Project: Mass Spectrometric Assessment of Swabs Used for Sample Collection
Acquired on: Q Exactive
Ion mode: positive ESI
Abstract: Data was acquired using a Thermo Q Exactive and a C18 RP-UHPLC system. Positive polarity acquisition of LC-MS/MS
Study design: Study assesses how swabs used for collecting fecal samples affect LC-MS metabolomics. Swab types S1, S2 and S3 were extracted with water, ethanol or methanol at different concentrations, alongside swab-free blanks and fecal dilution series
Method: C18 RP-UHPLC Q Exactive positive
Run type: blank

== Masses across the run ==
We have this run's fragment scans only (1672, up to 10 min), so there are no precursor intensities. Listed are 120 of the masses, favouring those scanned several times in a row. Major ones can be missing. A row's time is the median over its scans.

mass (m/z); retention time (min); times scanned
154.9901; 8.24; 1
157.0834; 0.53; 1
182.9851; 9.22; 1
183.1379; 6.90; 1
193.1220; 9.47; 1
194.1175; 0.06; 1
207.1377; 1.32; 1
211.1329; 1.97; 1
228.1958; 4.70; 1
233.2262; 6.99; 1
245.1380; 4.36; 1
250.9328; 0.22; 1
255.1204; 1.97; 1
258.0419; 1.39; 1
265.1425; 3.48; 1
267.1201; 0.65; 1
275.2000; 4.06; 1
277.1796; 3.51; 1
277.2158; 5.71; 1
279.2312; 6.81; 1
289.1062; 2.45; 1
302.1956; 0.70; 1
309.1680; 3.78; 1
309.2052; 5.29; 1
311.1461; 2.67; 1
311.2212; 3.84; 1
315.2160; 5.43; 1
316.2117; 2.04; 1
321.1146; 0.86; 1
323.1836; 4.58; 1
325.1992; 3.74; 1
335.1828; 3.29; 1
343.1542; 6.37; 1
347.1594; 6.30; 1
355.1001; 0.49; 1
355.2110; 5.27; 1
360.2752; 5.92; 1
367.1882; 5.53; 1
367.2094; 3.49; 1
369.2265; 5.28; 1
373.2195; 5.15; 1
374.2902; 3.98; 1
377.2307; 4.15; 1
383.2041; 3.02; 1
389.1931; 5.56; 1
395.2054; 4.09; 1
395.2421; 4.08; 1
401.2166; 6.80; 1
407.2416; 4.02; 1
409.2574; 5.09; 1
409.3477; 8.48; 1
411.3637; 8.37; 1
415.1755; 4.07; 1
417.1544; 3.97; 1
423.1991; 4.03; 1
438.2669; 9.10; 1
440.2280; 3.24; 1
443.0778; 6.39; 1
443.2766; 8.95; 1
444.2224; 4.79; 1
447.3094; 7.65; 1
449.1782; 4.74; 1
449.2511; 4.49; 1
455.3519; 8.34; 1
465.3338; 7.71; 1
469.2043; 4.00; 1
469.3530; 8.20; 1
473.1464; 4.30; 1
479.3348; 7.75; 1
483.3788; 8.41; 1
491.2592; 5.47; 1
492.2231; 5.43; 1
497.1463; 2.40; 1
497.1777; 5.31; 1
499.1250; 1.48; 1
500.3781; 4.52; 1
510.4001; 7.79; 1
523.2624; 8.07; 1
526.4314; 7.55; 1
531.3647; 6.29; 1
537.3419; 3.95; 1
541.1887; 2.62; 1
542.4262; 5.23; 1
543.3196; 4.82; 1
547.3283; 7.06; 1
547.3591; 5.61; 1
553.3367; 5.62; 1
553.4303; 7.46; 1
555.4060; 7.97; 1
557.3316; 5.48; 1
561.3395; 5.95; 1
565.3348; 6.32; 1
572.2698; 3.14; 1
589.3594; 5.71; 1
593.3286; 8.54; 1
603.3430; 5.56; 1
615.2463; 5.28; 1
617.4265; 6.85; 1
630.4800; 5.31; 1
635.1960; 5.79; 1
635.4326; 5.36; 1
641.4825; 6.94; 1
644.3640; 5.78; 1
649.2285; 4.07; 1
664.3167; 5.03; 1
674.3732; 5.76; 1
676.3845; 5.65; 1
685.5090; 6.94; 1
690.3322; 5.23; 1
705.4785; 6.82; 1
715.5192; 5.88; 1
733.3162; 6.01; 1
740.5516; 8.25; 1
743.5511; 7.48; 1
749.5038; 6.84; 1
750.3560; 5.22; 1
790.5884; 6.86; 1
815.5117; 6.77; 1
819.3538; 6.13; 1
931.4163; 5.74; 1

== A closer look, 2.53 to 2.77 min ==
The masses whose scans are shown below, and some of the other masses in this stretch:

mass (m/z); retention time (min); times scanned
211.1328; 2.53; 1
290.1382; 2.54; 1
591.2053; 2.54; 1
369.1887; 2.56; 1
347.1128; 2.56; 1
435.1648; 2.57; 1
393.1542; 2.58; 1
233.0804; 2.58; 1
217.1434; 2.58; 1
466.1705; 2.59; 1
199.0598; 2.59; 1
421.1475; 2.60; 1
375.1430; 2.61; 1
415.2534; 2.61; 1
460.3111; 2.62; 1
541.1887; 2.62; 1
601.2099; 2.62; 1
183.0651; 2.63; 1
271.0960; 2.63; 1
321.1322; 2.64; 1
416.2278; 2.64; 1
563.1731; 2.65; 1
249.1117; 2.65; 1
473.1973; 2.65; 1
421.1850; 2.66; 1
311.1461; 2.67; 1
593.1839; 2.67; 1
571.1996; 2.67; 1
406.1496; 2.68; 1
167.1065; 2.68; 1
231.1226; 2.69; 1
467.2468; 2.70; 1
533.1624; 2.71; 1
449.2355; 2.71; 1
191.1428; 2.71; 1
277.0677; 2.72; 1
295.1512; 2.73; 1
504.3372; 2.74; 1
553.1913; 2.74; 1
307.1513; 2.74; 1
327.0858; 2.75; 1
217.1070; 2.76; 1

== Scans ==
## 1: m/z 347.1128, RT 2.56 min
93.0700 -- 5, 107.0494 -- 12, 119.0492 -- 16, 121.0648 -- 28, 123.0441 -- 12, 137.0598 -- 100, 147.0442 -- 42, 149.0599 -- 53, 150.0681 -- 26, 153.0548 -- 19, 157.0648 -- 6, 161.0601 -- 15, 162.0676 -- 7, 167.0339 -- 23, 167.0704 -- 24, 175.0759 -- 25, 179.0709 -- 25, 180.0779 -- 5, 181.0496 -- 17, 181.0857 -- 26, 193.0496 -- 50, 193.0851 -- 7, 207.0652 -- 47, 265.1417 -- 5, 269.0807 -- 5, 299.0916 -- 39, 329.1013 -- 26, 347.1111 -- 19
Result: The ion is C18H19O7+. Estimated probability 1.00.
Peak formulas, by exact mass:
  347.1111 = C18H19O7+ (precursor)
  329.1013 = C18H17O6+ (loss of H2O)
  299.0916 = C17H15O5+ (loss of CH4O2)
  269.0807 = C16H13O4+ (loss of C2H6O3)
  207.0652 = C11H11O4+ (loss of C7H8O3)
  193.0851 = C11H13O3+ (loss of C7H6O4)
  193.0496 = C10H9O4+ (loss of C8H10O3)
  181.0857 = C10H13O3+ (loss of C8H6O4)
  181.0496 = C9H9O4+ (loss of C9H10O3)
  179.0709 = C10H11O3+ (loss of C8H8O4)
  175.0759 = C11H11O2+ (loss of C7H8O5)
  167.0704 = C9H11O3+ (loss of C9H8O4)
  167.0339 = C8H7O4+ (loss of C10H12O3)
  161.0601 = C10H9O2+ (loss of C8H10O5)
  157.0648 = C11H9O+ (loss of C7H10O6)
  153.0548 = C8H9O3+ (loss of C10H10O4)
  150.0681 = C9H10O2+•
  149.0599 = C9H9O2+ (loss of C9H10O5)
  147.0442 = C9H7O2+
  137.0598 = C8H9O2+
  123.0441 = C7H7O2+
  121.0648 = C8H9O+
  119.0492 = C8H7O+
  107.0494 = C7H7O+
  93.0700 = C7H9+

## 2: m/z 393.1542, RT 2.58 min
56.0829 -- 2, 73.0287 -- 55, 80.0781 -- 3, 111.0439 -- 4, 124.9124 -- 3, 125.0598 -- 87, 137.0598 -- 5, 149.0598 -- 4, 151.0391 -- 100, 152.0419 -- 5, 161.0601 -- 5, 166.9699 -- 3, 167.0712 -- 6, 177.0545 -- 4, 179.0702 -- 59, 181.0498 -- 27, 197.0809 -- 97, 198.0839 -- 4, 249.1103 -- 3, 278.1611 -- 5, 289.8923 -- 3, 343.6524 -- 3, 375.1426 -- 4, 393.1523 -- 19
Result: The ion is C20H25O8+. Estimated probability 1.00. Class: Organooxygen compounds.
Peak formulas, by exact mass:
  393.1523 = C20H25O8+ (precursor)
  375.1426 = C20H23O7+ (loss of H2O)
  197.0809 = C10H13O4+ (loss of C10H12O4)
  181.0498 = C9H9O4+
  179.0702 = C10H11O3+
  167.0712 = C9H11O3+
  161.0601 = C10H9O2+
  151.0391 = C8H7O3+
  137.0598 = C8H9O2+
  125.0598 = C7H9O2+
  73.0287 = C3H5O2+

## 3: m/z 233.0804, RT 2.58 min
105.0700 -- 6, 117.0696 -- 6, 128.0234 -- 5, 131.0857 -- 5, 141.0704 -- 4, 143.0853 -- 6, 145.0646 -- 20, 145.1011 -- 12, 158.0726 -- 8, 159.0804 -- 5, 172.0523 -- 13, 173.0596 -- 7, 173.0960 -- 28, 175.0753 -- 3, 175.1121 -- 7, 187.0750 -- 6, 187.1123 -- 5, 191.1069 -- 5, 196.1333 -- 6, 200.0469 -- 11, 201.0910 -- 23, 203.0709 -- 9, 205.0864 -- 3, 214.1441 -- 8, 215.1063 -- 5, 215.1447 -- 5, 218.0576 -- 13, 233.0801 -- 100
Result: The ion is C13H13O4+. Estimated probability 0.99.
Peak formulas, by exact mass:
  233.0801 = C13H13O4+ (precursor)
  218.0576 = C12H10O4+•
  205.0864 = C12H13O3+ (loss of CO)
  203.0709 = C12H11O3+ (loss of CH2O)
  200.0469 = C12H8O3+•
  187.0750 = C12H11O2+ (loss of CH2O2)
  175.0753 = C11H11O2+ (loss of C2H2O2)
  173.0596 = C11H9O2+ (loss of C2H4O2)
  172.0523 = C11H8O2+•
  159.0804 = C11H11O+ (loss of C2H2O3)
  158.0726 = C11H10O+•
  145.1011 = C11H13+ (loss of C2O4)
  145.0646 = C10H9O+ (loss of C3H4O3)
  143.0853 = C11H11+ (loss of C2H2O4)
  141.0704 = C11H9+ (loss of C2H4O4)
  131.0857 = C10H11+ (loss of C3H2O4)
  117.0696 = C9H9+ (loss of C4H4O4)
  105.0700 = C8H9+ (loss of C5H4O4)

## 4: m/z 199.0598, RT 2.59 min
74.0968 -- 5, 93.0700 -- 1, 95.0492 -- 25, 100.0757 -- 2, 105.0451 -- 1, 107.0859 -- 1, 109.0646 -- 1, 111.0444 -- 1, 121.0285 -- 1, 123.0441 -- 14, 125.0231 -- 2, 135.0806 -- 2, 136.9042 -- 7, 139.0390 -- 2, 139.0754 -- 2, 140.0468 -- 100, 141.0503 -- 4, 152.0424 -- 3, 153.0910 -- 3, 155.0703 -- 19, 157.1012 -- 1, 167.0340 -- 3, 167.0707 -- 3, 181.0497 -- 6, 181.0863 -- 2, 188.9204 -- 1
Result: [M+H]+, C9H10O5, COc1cc(C(=O)O)cc(OC)c1O, Syringic acid [level 2]. Belongs to Benzenoids / Benzene and substituted derivatives.
Peak formulas, by exact mass:
  181.0497 = C9H9O4+ (loss of H2O)
  167.0340 = C8H7O4+ (loss of CH4O)
  155.0703 = C8H11O3+ (loss of CO2)
  140.0468 = C7H8O3+•
  125.0231 = C6H5O3+ (loss of C3H6O2)
  123.0441 = C7H7O2+ (loss of C2H4O3)
  121.0285 = C7H5O2+ (loss of C2H6O3)
  95.0492 = C6H7O+ (loss of C3H4O4)

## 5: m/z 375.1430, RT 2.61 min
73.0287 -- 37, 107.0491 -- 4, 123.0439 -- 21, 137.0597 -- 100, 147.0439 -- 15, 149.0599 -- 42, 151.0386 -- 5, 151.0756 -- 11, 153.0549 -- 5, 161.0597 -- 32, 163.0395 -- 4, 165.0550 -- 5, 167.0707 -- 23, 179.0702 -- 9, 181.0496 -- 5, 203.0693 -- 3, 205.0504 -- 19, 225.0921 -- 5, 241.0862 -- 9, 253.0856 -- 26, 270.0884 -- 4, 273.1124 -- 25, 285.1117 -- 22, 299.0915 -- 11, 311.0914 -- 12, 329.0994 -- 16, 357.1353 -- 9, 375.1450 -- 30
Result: The ion is C20H23O7+. Estimated probability 0.99.
Peak formulas, by exact mass:
  375.1450 = C20H23O7+ (precursor)
  311.0914 = C18H15O5+
  299.0915 = C17H15O5+ (loss of C3H8O2)
  285.1117 = C17H17O4+ (loss of C3H6O3)
  273.1124 = C16H17O4+ (loss of C4H6O3)
  253.0856 = C16H13O3+ (loss of C4H10O4)
  241.0862 = C15H13O3+ (loss of C5H10O4)
  205.0504 = C11H9O4+ (loss of C9H14O3)
  181.0496 = C9H9O4+ (loss of C11H14O3)
  179.0702 = C10H11O3+ (loss of C10H12O4)
  167.0707 = C9H11O3+
  165.0550 = C9H9O3+
  163.0395 = C9H7O3+
  161.0597 = C10H9O2+
  153.0549 = C8H9O3+
  151.0756 = C9H11O2+
  151.0386 = C8H7O3+
  149.0599 = C9H9O2+
  147.0439 = C9H7O2+
  137.0597 = C8H9O2+
  123.0439 = C7H7O2+
  73.0287 = C3H5O2+

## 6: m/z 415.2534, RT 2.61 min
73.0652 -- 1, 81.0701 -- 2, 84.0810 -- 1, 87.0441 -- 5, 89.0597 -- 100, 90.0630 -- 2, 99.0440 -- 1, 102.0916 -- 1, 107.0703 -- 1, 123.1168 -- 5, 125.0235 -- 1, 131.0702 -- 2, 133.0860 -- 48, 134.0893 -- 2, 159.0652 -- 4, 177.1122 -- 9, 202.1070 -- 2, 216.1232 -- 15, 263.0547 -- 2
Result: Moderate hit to Nonaethylene glycol, OCCOCCOCCOCCOCCOCCOCCOCCOCCO; C18H38O10 as [M+H]+. The formula is firmer than the structure. Belongs to Organic oxygen compounds > Organooxygen compounds.
Peak formulas, by exact mass:
  177.1122 = C8H17O4+
  133.0860 = C6H13O3+
  131.0702 = C6H11O3+
  107.0703 = C4H11O3+
  89.0597 = C4H9O2+
  87.0441 = C4H7O2+

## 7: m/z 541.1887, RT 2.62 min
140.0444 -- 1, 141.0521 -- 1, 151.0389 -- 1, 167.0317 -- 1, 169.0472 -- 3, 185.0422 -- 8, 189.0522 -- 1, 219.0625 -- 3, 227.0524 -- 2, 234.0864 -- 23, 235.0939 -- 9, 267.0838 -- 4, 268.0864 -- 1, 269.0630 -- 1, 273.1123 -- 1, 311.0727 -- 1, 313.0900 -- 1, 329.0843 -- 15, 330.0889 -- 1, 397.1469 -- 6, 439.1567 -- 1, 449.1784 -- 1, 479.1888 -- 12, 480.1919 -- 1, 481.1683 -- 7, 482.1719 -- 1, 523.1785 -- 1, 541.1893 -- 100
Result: Ion C23H34NaO13+, likely [M+Na]+ of C23H34O13; structure open. Estimated probability 0.99. Class: Saccharolipids.
Peak formulas, by exact mass:
  541.1893 = C23H34NaO13+ (precursor)
  481.1683 = C21H30NaO11+ (loss of C2H4O2)
  479.1888 = C22H32NaO10+ (loss of CH2O3)
  439.1567 = C19H28NaO10+ (loss of C4H6O3)
  397.1469 = C17H26NaO9+ (loss of C6H8O4)
  329.0843 = C12H18NaO9+
  311.0727 = C12H16NaO8+
  273.1123 = C16H17O4+
  269.0630 = C10H14NaO7+
  267.0838 = C11H16NaO6+
  235.0939 = C11H16NaO4+
  234.0864 = C11H15NaO4+•
  227.0524 = C8H12NaO6+
  219.0625 = C10H12NaO4+
  189.0522 = C9H10NaO3+
  185.0422 = C6H10NaO5+
  169.0472 = C6H10NaO4+
  151.0389 = C8H7O3+
Possible structures for C23H34O13 [M+Na]+ (probability):
  0.21 COc1cc(CCCO)cc(OC)c1OC1OC(COC(=O)CC(C)(O)CC(=O)O)C(O)C(O)C1O (in silico)
  0.79 not listed

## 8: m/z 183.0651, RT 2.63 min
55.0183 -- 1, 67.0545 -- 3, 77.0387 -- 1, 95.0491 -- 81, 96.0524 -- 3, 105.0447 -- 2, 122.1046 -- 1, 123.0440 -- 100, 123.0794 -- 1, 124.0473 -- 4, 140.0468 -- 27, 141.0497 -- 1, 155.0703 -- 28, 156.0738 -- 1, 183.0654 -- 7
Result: C9H10O4, seen as [M+H]+. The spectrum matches Syringaldehyde, c1(O)c(OC)cc(C=O)cc1OC (MSI level 2). Isomers are not excluded. Belongs to Phenols.
Peak formulas, by exact mass:
  183.0654 = C9H11O4+ (precursor)
  155.0703 = C8H11O3+ (loss of CO)
  140.0468 = C7H8O3+•
  123.0440 = C7H7O2+ (loss of C2H4O2)
  95.0491 = C6H7O+ (loss of C3H4O3)
  77.0387 = C6H5+ phenyl
  67.0545 = C5H7+ (loss of C4H4O4)
  55.0183 = C3H3O+ (loss of C6H8O3)

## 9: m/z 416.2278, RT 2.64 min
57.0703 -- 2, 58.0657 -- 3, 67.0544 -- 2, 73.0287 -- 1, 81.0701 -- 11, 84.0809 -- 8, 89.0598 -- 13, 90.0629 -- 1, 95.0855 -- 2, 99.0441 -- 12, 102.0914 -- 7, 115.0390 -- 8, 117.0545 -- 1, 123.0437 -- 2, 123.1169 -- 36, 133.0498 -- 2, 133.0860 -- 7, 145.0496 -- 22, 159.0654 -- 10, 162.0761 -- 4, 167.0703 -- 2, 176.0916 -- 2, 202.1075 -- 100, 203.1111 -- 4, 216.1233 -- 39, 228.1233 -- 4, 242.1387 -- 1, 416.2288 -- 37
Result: Ion C20H34NO8+, likely [M+H]+ of C20H33NO8; structure open. Estimated probability 0.95.
Peak formulas, by exact mass:
  416.2288 = C20H34NO8+ (precursor)
  228.1233 = C11H18NO4+ (loss of C9H16O4)
  216.1233 = C10H18NO4+
  202.1075 = C9H16NO4+
  162.0761 = C6H12NO4+
  159.0654 = C7H11O4+
  145.0496 = C6H9O4+
  133.0860 = C6H13O3+
  123.1169 = C9H15+
  115.0390 = C5H7O3+
  102.0914 = C5H12NO+
  99.0441 = C5H7O2+
  89.0598 = C4H9O2+
  84.0809 = C5H10N+
  81.0701 = C6H9+

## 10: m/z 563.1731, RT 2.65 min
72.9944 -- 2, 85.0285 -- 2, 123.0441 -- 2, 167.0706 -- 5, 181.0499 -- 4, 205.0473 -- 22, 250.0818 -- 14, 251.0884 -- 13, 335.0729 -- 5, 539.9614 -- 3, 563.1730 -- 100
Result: Ion C25H32NaO13+, likely [M+Na]+ of C25H32O13; structure open. Estimated probability 0.95.
Peak formulas, by exact mass:
  563.1730 = C25H32NaO13+ (precursor)
  335.0729 = C14H16NaO8+
  251.0884 = C11H16NaO5+
  250.0818 = C11H15NaO5+•
  205.0473 = C9H10NaO4+
  181.0499 = C9H9O4+
  167.0706 = C9H11O3+
  123.0441 = C7H7O2+
  85.0285 = C4H5O2+

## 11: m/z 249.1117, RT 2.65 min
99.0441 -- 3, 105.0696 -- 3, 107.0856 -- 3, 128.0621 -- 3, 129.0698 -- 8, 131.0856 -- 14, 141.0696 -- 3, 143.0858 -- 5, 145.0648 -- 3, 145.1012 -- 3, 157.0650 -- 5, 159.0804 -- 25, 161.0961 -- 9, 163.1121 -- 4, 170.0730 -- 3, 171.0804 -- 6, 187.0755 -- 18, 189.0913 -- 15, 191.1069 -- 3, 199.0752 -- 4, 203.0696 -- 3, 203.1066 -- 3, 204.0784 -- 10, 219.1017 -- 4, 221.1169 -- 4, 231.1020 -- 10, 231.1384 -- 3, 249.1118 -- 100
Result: The ion is C14H17O4+. Estimated probability 1.00.
Peak formulas, by exact mass:
  249.1118 = C14H17O4+ (precursor)
  231.1020 = C14H15O3+ (loss of H2O)
  221.1169 = C13H17O3+ (loss of CO)
  219.1017 = C13H15O3+ (loss of CH2O)
  204.0784 = C12H12O3+•
  203.1066 = C13H15O2+ (loss of CH2O2)
  203.0696 = C12H11O3+ (loss of C2H6O)
  199.0752 = C13H11O2+
  191.1069 = C12H15O2+ (loss of C2H2O2)
  189.0913 = C12H13O2+ (loss of C2H4O2)
  187.0755 = C12H11O2+ (loss of C2H6O2)
  171.0804 = C12H11O+ (loss of C2H6O3)
  170.0730 = C12H10O+•
  163.1121 = C11H15O+ (loss of C3H2O3)
  161.0961 = C11H13O+ (loss of C3H4O3)
  159.0804 = C11H11O+ (loss of C3H6O3)
  157.0650 = C11H9O+ (loss of C3H8O3)
  145.1012 = C11H13+ (loss of C3H4O4)
  145.0648 = C10H9O+ (loss of C4H8O3)
  143.0858 = C11H11+ (loss of C3H6O4)
  141.0696 = C11H9+ (loss of C3H8O4)
  131.0856 = C10H11+ (loss of C4H6O4)
  129.0698 = C10H9+ (loss of C4H8O4)
  128.0621 = C10H8+•
  107.0856 = C8H11+ (loss of C6H6O4)
  105.0696 = C8H9+ (loss of C6H8O4)
  99.0441 = C5H7O2+ (loss of C9H10O2)

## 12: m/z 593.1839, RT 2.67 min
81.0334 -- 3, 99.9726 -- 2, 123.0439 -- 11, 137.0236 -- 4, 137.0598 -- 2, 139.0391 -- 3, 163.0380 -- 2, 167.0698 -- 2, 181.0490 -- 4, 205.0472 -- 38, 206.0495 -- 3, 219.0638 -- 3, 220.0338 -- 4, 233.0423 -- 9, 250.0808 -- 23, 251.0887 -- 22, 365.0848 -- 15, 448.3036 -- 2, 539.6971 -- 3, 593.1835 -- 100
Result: Ion C26H34NaO14+, likely [M+Na]+ of C26H34O14; structure open. Estimated probability 0.95.
Peak formulas, by exact mass:
  593.1835 = C26H34NaO14+ (precursor)
  365.0848 = C15H18NaO9+
  251.0887 = C11H16NaO5+
  250.0808 = C11H15NaO5+•
  233.0423 = C10H10NaO5+
  219.0638 = C10H12NaO4+
  205.0472 = C9H10NaO4+
  181.0490 = C9H9O4+
  167.0698 = C9H11O3+
  139.0391 = C7H7O3+
  137.0598 = C8H9O2+
  137.0236 = C7H5O3+
  123.0439 = C7H7O2+
  81.0334 = C5H5O+
Possible structures for C26H34O14 [M+Na]+ (probability):
  0.11 COc1cc(C(=O)OCC2OC(Oc3c(OC)cc(CC(O)CO)cc3OC)C(O)C(O)C2O)cc(OC)c1O (in silico)
  0.89 not listed

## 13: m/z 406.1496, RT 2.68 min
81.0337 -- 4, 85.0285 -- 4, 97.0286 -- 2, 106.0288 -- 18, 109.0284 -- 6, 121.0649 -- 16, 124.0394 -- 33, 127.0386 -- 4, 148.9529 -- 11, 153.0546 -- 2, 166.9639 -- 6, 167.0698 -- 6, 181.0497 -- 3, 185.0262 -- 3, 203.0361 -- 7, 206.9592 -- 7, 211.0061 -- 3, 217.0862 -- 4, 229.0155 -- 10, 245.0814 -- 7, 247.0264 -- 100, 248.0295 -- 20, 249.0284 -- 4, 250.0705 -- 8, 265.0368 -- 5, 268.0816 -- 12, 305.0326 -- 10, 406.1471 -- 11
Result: Low-mass fragments fit 124.0394 C6H6NO2+, 121.0649 C8H9O+, 109.0284 C6H5O2+.

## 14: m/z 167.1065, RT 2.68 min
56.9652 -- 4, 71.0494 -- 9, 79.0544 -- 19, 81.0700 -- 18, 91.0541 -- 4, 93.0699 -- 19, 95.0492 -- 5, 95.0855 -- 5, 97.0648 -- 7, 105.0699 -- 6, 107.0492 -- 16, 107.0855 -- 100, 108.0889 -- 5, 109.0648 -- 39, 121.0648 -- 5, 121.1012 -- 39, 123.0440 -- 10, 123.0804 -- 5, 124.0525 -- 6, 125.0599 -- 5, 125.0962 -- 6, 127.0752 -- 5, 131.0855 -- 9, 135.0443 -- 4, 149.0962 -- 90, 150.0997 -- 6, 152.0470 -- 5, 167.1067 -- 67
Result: The ion is C10H15O2+. Estimated probability 1.00.
Peak formulas, by exact mass:
  167.1067 = C10H15O2+ (precursor)
  149.0962 = C10H13O+ (loss of H2O)
  131.0855 = C10H11+ (loss of 2 H2O)
  127.0752 = C7H11O2+ (loss of C3H4)
  125.0962 = C8H13O+ (loss of C2H2O)
  125.0599 = C7H9O2+ (loss of C3H6)
  123.0804 = C8H11O+ (loss of C2H4O)
  123.0440 = C7H7O2+ (loss of C3H8)
  121.1012 = C9H13+ (loss of CH2O2)
  121.0648 = C8H9O+ (loss of C2H6O)
  109.0648 = C7H9O+ (loss of C3H6O)
  107.0855 = C8H11+ (loss of C2H4O2)
  107.0492 = C7H7O+ (loss of C3H8O)
  105.0699 = C8H9+ (loss of C2H6O2)
  97.0648 = C6H9O+ (loss of C4H6O)
  95.0855 = C7H11+ (loss of C3H4O2)
  95.0492 = C6H7O+ (loss of C4H8O)
  93.0699 = C7H9+ (loss of C3H6O2)
  91.0541 = C7H7+ (loss of C3H8O2)
  81.0700 = C6H9+ (loss of C4H6O2)
  79.0544 = C6H7+ (loss of C4H8O2)
  71.0494 = C4H7O+ (loss of C6H8O)

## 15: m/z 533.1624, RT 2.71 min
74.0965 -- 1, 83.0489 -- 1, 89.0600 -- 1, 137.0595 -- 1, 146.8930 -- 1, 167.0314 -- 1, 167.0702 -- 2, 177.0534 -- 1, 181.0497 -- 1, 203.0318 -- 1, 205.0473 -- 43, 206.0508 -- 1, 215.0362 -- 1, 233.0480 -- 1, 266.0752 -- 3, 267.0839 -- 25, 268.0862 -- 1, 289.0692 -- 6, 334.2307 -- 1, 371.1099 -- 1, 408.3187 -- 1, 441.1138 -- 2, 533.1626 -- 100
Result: The ion is C24H30NaO12+. Estimated probability 0.97.
Peak formulas, by exact mass:
  533.1626 = C24H30NaO12+ (precursor)
  441.1138 = C21H22NaO9+ (loss of C3H8O3)
  289.0692 = C13H14NaO6+
  267.0839 = C11H16NaO6+
  205.0473 = C9H10NaO4+
  167.0702 = C9H11O3+

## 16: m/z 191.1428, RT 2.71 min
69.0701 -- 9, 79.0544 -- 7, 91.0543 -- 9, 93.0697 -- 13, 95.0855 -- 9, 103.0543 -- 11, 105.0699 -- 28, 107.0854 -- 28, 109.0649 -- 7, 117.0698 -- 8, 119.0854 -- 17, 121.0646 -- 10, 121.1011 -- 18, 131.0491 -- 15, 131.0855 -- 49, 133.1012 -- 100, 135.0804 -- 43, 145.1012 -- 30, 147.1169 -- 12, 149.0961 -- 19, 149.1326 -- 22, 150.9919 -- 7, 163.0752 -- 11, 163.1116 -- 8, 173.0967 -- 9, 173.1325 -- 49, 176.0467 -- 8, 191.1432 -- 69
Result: The ion is C13H19O+. Estimated probability 1.00.
Peak formulas, by exact mass:
  191.1432 = C13H19O+ (precursor)
  173.1325 = C13H17+ (loss of H2O)
  163.1116 = C11H15O+ (loss of C2H4)
  149.1326 = C11H17+ (loss of C2H2O)
  149.0961 = C10H13O+ (loss of C3H6)
  147.1169 = C11H15+ (loss of C2H4O)
  145.1012 = C11H13+ (loss of C2H6O)
  135.0804 = C9H11O+ (loss of C4H8)
  133.1012 = C10H13+ (loss of C3H6O)
  131.0855 = C10H11+ (loss of C3H8O)
  121.1011 = C9H13+ (loss of C4H6O)
  121.0646 = C8H9O+ (loss of C5H10)
  119.0854 = C9H11+ (loss of C4H8O)
  117.0698 = C9H9+ (loss of C4H10O)
  109.0649 = C7H9O+ (loss of C6H10)
  107.0854 = C8H11+ (loss of C5H8O)
  105.0699 = C8H9+ (loss of C5H10O)
  103.0543 = C8H7+ (loss of C5H12O)
  95.0855 = C7H11+ (loss of C6H8O)
  93.0697 = C7H9+ (loss of C6H10O)
  91.0543 = C7H7+ (loss of C6H12O)
  79.0544 = C6H7+ (loss of C7H12O)
  69.0701 = C5H9+ (loss of C8H10O)

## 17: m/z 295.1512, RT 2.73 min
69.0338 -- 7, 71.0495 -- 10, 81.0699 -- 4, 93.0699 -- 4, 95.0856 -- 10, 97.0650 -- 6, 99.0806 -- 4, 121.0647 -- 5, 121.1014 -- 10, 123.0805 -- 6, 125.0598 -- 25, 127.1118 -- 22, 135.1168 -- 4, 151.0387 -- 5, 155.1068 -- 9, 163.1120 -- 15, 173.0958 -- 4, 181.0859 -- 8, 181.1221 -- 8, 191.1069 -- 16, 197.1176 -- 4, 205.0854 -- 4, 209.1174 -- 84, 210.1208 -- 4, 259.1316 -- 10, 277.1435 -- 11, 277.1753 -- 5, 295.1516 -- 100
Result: The ion is C14H24NaO5+. Another ion of the same compound would help confirm this. Estimated probability 0.98.
Peak formulas, by exact mass:
  295.1516 = C14H24NaO5+ (precursor)
  209.1174 = C12H17O3+
  197.1176 = C11H17O3+ (loss of C3H7NaO2)
  191.1069 = C12H15O2+
  181.1221 = C11H17O2+ (loss of C3H7NaO3)
  181.0859 = C10H13O3+
  173.0958 = C12H13O+
  163.1120 = C11H15O+
  155.1068 = C9H15O2+ (loss of C5H9NaO3)
  151.0387 = C8H7O3+
  135.1168 = C10H15+ (loss of C4H9NaO5)
  127.1118 = C8H15O+ (loss of C6H9NaO4)
  125.0598 = C7H9O2+ (loss of C7H15NaO3)
  123.0805 = C8H11O+ (loss of C6H13NaO4)
  121.1014 = C9H13+ (loss of C5H11NaO5)
  121.0647 = C8H9O+
  99.0806 = C6H11O+ (loss of C8H13NaO4)
  97.0650 = C6H9O+ (loss of C8H15NaO4)
  95.0856 = C7H11+
  93.0699 = C7H9+
  81.0699 = C6H9+
  71.0495 = C4H7O+
  69.0338 = C4H5O+

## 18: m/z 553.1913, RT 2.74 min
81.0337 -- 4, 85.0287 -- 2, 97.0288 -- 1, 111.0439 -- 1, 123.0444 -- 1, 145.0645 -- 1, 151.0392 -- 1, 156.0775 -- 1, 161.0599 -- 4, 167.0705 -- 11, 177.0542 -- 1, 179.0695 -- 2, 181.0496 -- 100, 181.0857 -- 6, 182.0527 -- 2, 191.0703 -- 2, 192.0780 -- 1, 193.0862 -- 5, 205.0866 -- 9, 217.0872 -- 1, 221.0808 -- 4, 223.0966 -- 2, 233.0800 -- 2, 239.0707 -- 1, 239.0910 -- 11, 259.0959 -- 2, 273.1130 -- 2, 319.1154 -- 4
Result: The ion is C26H33O13+. Estimated probability 0.99.
Peak formulas, by exact mass:
  239.0910 = C12H15O5+
  221.0808 = C12H13O4+
  205.0866 = C12H13O3+
  193.0862 = C11H13O3+
  181.0857 = C10H13O3+
  181.0496 = C9H9O4+
  167.0705 = C9H11O3+
  161.0599 = C10H9O2+
  81.0337 = C5H5O+

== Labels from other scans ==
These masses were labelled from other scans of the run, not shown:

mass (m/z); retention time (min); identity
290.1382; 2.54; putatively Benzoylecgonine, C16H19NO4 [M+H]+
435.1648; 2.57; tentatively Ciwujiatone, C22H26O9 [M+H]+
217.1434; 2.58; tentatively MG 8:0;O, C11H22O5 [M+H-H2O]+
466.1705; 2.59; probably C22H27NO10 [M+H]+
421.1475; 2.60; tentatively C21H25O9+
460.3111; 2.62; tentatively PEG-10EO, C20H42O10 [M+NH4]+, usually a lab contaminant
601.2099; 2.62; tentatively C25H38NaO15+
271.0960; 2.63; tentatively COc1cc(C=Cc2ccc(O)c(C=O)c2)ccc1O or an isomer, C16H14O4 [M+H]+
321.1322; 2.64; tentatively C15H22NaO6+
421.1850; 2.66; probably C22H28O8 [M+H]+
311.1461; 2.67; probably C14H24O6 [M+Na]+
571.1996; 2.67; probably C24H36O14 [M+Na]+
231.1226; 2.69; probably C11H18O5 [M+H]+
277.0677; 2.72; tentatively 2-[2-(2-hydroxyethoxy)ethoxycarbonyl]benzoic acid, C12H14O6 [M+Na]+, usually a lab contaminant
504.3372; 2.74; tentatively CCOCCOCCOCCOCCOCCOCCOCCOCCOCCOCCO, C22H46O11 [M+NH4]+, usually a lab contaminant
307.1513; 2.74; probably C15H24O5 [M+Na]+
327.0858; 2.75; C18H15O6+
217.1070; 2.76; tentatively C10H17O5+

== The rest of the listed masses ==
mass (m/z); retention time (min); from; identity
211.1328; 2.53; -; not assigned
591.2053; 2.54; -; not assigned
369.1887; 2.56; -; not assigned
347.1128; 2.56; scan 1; C18H19O7+
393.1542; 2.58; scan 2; C20H25O8+
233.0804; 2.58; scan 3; C13H13O4+
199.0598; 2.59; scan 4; putatively Syringic acid, C9H10O5 [M+H]+
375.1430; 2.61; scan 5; C20H23O7+
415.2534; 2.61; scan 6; tentatively Nonaethylene glycol or an isomer, C18H38O10 [M+H]+, usually a lab contaminant
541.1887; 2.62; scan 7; probably C23H34O13 [M+Na]+
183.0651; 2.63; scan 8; putatively Syringaldehyde, C9H10O4 [M+H]+
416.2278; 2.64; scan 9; probably C20H33NO8 [M+H]+
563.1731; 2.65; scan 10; probably C25H32O13 [M+Na]+
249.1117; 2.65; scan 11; C14H17O4+
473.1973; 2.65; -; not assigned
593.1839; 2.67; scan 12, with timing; probably C26H34O14 [M+Na]+, though it may just be [M+2Na-H]+ of the molecule that gives 571.1996 (C24H36O14)
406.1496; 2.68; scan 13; not assigned
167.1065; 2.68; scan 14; C10H15O2+
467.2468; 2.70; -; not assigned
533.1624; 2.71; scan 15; C24H30NaO12+
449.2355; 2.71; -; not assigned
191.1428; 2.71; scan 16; C13H19O+
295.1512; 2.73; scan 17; probably C14H24NaO5+
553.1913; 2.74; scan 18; C26H33O13+